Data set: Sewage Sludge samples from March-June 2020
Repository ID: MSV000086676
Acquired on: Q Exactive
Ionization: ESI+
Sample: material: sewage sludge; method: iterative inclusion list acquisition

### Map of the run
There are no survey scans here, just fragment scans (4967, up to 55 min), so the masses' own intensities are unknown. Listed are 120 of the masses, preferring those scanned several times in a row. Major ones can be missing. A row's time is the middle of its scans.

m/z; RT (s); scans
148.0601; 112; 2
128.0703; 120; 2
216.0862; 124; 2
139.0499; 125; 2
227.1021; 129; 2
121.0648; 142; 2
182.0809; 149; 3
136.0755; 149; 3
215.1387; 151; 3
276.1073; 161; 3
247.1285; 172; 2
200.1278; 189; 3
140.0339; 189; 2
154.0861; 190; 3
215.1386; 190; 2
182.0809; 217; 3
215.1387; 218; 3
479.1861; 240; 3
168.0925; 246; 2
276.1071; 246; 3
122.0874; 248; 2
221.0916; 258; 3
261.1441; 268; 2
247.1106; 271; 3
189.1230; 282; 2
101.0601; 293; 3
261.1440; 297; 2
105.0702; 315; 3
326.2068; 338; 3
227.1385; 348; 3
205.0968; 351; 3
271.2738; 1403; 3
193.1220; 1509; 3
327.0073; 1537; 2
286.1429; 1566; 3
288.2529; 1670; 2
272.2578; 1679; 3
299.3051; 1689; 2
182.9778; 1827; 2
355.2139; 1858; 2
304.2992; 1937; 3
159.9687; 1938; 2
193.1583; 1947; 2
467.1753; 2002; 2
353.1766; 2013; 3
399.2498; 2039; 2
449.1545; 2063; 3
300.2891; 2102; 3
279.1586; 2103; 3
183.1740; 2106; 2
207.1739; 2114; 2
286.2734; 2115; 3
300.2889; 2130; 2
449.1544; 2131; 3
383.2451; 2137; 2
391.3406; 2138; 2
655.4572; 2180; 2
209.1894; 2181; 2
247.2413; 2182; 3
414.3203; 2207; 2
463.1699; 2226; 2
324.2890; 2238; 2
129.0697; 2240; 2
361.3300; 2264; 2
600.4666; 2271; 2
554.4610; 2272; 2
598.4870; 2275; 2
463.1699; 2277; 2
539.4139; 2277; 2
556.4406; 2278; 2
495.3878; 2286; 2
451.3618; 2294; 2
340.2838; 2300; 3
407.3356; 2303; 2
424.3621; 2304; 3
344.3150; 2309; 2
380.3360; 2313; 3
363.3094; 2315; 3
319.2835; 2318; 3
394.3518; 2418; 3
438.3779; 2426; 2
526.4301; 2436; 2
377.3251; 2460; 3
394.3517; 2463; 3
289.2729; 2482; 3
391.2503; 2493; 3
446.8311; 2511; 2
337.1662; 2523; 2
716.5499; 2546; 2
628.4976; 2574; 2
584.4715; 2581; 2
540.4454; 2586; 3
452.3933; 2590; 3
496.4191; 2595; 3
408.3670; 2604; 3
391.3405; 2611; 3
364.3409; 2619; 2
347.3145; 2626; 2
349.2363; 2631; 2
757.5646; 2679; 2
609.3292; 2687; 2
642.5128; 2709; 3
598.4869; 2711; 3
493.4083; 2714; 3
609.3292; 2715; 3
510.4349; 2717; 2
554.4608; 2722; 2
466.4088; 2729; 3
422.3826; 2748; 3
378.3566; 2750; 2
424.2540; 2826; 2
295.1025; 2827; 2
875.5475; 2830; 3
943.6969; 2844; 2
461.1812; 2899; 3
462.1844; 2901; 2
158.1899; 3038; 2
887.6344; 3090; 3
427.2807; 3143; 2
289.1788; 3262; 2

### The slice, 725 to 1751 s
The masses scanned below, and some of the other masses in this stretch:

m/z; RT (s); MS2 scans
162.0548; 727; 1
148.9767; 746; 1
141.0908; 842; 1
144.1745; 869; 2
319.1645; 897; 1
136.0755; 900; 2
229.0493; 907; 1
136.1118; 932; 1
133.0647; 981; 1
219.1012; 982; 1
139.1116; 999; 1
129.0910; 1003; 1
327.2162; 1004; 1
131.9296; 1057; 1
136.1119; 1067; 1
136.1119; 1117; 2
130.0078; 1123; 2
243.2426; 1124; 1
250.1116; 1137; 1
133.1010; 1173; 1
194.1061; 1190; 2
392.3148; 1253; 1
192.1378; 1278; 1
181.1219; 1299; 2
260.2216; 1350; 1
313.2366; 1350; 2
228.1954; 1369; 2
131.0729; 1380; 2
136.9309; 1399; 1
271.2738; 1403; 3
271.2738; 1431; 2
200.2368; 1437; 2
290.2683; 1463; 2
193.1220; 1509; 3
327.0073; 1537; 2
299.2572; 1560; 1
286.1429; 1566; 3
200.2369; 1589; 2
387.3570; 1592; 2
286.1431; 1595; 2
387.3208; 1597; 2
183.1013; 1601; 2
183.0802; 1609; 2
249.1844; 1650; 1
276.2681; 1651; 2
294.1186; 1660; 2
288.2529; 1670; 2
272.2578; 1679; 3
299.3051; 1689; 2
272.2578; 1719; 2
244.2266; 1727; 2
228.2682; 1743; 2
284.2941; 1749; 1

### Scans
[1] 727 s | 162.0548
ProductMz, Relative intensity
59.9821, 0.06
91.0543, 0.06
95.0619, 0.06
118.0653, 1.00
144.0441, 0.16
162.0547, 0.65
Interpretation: Ion C9H8NO2+, likely [M+H]+ of C9H7NO2; structure open. (p = 0.99).
Fragment ions: 91.0543 = C7H7+ (loss of C2HNO2); 118.0653 = C8H8N+ (loss of CO2); 144.0441 = C9H6NO+ (loss of H2O); 162.0547 = precursor
Possible structures for C9H7NO2 [M+H]+ (probability): 32% Indole-3-carboxylic acid, O=C(O)c1c[nH]c2ccccc12; 7% Indole-5-carboxylic acid, O=C(O)c1ccc2[nH]ccc2c1; 61% other

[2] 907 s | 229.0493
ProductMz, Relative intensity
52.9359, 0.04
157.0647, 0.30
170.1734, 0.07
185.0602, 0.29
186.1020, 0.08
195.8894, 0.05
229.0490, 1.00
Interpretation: Composition C13H9O4+; not identified further. (p = 0.97).
Fragment ions: 157.0647 = C11H9O+ (loss of C2O3); 185.0602 = C12H9O2+ (loss of CO2); 229.0490 = precursor
Possible structures for C13H8O4 [M+H]+ (probability): 11% Urolithin, O=c1oc2cc(O)ccc2c2ccc(O)cc12; 89% other

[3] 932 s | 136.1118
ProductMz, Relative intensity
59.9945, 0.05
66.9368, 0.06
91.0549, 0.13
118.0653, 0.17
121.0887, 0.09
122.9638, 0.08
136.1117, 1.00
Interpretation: Composition C9H14N+; not identified further.

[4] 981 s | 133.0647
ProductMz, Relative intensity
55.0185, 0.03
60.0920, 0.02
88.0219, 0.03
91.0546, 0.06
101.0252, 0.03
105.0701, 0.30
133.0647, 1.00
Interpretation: Composition C9H9O+; not identified further. (p = 1.00).
Fragment ions: 55.0185 = C3H3O+ (loss of C6H6); 91.0546 = C7H7+ (loss of C2H2O); 105.0701 = C8H9+ (loss of CO); 133.0647 = precursor

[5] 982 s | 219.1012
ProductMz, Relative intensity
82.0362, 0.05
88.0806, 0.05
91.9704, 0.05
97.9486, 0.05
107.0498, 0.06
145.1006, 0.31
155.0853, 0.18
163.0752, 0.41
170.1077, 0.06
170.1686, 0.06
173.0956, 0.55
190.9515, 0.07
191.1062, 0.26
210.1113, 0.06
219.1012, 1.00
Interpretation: Composition C13H15O3+; not identified further. (p = 1.00).
Fragment ions: 107.0498 = C7H7O+; 145.1006 = C11H13+ (loss of C2H2O3); 155.0853 = C12H11+ (loss of CH2O2 + H2O); 163.0752 = C10H11O2+ (loss of C3H4O); 173.0956 = C12H13O+ (loss of CH2O2); 191.1062 = C12H15O2+ (loss of CO); 219.1012 = precursor

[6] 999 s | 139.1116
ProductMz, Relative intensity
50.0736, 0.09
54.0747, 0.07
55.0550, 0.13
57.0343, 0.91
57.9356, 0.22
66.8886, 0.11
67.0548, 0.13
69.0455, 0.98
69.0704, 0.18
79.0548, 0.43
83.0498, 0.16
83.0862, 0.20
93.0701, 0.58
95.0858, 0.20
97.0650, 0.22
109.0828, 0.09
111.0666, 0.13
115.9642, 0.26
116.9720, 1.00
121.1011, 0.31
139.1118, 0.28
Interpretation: Composition C9H15O+; not identified further. (p = 1.00).
Fragment ions: 55.0550 = C4H7+ (loss of C5H8O); 57.0343 = C3H5O+ (loss of C6H10); 67.0548 = C5H7+ (loss of C4H8O); 69.0704 = C5H9+ (loss of C4H6O); 79.0548 = C6H7+ (loss of C3H8O); 83.0498 = C5H7O+ (loss of C4H8); 83.0862 = C6H11+ (loss of C3H4O); 93.0701 = C7H9+ (loss of C2H6O); 95.0858 = C7H11+ (loss of C2H4O); 97.0650 = C6H9O+ (loss of C3H6); 121.1011 = C9H13+ (loss of H2O); 139.1118 = precursor

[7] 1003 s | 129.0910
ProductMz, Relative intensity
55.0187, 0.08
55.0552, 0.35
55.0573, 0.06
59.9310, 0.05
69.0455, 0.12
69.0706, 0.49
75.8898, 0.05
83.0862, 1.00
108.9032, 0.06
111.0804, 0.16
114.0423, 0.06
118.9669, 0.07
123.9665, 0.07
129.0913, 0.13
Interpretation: Best ion formula, uncertain: C7H13O2+. This spectrum alone may not be enough to confirm it. (p = 0.70).
Fragment ions: 55.0187 = C3H3O+ (loss of C4H10O); 55.0552 = C4H7+ (loss of C3H6O2); 69.0706 = C5H9+ (loss of C2H4O2); 83.0862 = C6H11+ (loss of CH2O2); 111.0804 = C7H11O+ (loss of H2O); 129.0913 = precursor

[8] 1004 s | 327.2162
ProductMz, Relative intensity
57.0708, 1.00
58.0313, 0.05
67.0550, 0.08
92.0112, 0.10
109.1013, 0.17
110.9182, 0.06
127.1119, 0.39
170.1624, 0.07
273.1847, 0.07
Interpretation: Composition C18H31O5+; not identified further. (p = 0.94).
Fragment ions: 57.0708 = C4H9+; 67.0550 = C5H7+; 109.1013 = C8H13+; 127.1119 = C8H15O+; 273.1847 = C18H25O2+ (loss of 3 H2O)

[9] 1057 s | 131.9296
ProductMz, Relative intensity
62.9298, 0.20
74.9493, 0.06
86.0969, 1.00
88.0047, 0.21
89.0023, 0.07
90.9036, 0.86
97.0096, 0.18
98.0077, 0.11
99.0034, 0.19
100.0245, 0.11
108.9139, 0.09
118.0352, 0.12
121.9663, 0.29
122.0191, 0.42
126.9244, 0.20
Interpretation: Reads as iron adduct ion (FeC2H3NCl+). (p = 0.97)

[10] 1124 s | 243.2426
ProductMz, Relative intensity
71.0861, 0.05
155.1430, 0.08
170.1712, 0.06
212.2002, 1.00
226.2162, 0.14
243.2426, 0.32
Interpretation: Neutral losses: NH3 to 226.2162, CH5N to 212.2002. Low-mass fragments fit 155.1430 C10H19O+. No formula scored well. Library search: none.

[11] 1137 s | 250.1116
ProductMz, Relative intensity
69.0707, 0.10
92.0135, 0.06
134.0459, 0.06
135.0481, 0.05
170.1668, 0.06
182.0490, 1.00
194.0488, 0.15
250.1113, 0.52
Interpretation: Ion C11H16N5S+, likely [M+H]+ of C11H15N5S; structure open. (p = 0.95). Class: Imidazopyrimidines.
Fragment ions: 69.0707 = C5H9+; 134.0459 = C5H4N5+; 182.0490 = C6H8N5S+ (loss of C5H8); 250.1113 = precursor
Possible structures for C11H15N5S [M+H]+ (probability): 57% N-(3-methylbut-2-enyl)-2-methylsulfanyl-7H-purin-6-amine, CSc1nc(NCC=C(C)C)c2[nH]cnc2n1; 43% other

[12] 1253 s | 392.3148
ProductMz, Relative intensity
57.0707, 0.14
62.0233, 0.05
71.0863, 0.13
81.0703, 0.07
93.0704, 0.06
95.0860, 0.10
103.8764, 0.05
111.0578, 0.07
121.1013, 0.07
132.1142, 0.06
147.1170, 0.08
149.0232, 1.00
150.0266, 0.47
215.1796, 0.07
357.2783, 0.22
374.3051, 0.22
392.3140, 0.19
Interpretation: Composition C24H42NO3+; not identified further. (p = 0.94).
Fragment ions: 57.0707 = C4H9+; 71.0863 = C5H11+; 81.0703 = C6H9+; 93.0704 = C7H9+; 95.0860 = C7H11+; 121.1013 = C9H13+; 147.1170 = C11H15+; 149.0232 = C8H5O3+; 215.1796 = C16H23+; 374.3051 = C24H40NO2+ (loss of H2O); 392.3140 = precursor

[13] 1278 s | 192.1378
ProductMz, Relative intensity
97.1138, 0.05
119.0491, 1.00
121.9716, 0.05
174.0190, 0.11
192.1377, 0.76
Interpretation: Composition C12H18NO+; not identified further. (p = 1.00).
Fragment ions: 119.0491 = C8H7O+ (loss of C4H11N); 192.1377 = precursor

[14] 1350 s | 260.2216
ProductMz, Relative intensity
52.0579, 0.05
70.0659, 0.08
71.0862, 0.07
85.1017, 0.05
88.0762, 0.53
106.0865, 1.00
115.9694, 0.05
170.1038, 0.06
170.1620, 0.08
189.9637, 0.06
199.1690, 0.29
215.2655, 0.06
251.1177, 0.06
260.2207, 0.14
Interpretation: Likely N,N-bis(2-hydroxyethyl)decanamide, CCCCCCCCCC(=O)N(CCO)CCO (C14H29NO3, [M+H]+). (p = 0.75).
Fragment ions: 70.0659 = C4H8N+; 71.0862 = C5H11+ (*CCCCC); 85.1017 = C6H13+ (*CCCCCC); 88.0762 = C4H10NO+; 106.0865 = C4H12NO2+ (*N(CCO)CCO); 199.1690 = C12H23O2+ (loss of C2H7NO); 260.2207 = precursor
Possible structures for C14H29NO3 [M+H]+ (probability): 75% N,N-bis(2-hydroxyethyl)decanamide, CCCCCCCCCC(=O)N(CCO)CCO; 25% other

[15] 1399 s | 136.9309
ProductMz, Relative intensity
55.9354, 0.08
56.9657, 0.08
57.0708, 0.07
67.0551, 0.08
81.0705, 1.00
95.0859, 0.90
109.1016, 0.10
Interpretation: No formula scored well. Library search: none.

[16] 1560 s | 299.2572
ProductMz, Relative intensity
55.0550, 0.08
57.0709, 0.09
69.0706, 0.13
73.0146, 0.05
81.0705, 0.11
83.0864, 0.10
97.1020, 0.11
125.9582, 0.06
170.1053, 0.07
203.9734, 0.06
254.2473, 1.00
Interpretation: Ion C18H35O3+, likely [M+H]+ of C18H34O3; structure open. Much of the strong signal is not assigned to this ion.

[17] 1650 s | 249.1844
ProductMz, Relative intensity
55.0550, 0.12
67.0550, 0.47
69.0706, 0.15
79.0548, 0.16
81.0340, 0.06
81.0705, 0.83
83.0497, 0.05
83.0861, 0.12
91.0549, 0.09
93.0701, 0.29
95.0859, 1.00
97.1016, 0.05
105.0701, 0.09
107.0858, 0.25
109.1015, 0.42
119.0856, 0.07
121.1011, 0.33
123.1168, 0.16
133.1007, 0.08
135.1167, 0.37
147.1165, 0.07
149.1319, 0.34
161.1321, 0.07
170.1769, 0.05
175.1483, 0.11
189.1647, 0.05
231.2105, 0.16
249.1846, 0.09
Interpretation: Composition C16H25O2+; not identified further. (p = 1.00).
Fragment ions: 55.0550 = C4H7+; 67.0550 = C5H7+; 69.0706 = C5H9+; 79.0548 = C6H7+; 81.0340 = C5H5O+; 81.0705 = C6H9+; 83.0497 = C5H7O+; 83.0861 = C6H11+; 91.0549 = C7H7+; 93.0701 = C7H9+; 95.0859 = C7H11+; 97.1016 = C7H13+; 105.0701 = C8H9+; 107.0858 = C8H11+; 109.1015 = C8H13+; 119.0856 = C9H11+; 121.1011 = C9H13+; 123.1168 = C9H15+; 133.1007 = C10H13+; 135.1167 = C10H15+; 147.1165 = C11H15+; 149.1319 = C11H17+; 161.1321 = C12H17+ (loss of C4H8O2); 175.1483 = C13H19+ (loss of C3H6O2); 189.1647 = C14H21+ (loss of C2H4O2); 249.1846 = precursor

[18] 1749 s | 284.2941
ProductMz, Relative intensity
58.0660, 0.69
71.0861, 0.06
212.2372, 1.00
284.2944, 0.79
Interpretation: Ion C18H38NO+, likely [M+H]+ of C18H37NO; structure open. (p = 0.91).
Fragment ions: 58.0660 = C3H8N+; 71.0861 = C5H11+; 212.2372 = C14H30N+ (loss of C4H8O); 284.2944 = precursor

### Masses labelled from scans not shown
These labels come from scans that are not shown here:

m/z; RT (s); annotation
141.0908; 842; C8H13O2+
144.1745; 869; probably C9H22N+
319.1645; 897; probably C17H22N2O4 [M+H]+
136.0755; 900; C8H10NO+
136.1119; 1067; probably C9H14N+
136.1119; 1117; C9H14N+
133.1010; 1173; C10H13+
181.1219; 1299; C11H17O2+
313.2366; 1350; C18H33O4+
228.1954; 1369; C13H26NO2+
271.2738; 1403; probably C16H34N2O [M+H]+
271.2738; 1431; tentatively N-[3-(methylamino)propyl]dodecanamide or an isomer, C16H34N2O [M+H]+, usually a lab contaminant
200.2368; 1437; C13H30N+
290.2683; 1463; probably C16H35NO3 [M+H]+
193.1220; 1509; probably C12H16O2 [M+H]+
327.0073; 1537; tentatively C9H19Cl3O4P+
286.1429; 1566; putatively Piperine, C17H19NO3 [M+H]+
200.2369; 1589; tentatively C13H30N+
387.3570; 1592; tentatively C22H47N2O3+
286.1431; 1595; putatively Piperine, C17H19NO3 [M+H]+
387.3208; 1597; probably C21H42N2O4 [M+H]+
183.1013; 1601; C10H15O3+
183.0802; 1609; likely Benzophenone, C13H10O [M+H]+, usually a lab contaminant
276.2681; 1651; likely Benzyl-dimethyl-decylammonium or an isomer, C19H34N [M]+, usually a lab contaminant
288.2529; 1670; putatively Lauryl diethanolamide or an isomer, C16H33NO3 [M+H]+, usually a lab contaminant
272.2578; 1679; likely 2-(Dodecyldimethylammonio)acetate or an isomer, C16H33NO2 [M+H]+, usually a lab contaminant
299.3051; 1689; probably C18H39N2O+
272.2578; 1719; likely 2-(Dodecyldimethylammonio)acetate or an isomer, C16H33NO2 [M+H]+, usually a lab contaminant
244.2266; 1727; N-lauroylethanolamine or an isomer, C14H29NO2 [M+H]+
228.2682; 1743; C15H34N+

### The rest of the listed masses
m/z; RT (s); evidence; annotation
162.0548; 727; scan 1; probably C9H7NO2 [M+H]+
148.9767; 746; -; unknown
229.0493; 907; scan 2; C13H9O4+
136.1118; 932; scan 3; probably C9H14N+
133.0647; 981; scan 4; C9H9O+
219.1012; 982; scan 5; C13H15O3+
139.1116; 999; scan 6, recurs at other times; C9H15O+ (perhaps background, or a peak's tail)
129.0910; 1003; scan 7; tentatively C7H13O2+
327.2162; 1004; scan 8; C18H31O5+
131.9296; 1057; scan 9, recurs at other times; probably an iron adduct ion (perhaps background, or a peak's tail)
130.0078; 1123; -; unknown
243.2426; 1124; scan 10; unknown
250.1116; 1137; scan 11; probably C11H15N5S [M+H]+
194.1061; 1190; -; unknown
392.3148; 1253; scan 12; C24H42NO3+
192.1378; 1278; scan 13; C12H18NO+
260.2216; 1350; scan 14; likely N,N-bis(2-hydroxyethyl)decanamide, C14H29NO3 [M+H]+, usually a lab contaminant
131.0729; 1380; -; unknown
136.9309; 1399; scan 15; unknown
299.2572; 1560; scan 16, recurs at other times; probably C18H34O3 [M+H]+ (the spectrum may be mixed) (perhaps background, or a peak's tail)
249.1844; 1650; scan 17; C16H25O2+
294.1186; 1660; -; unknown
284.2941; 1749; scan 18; probably C18H37NO [M+H]+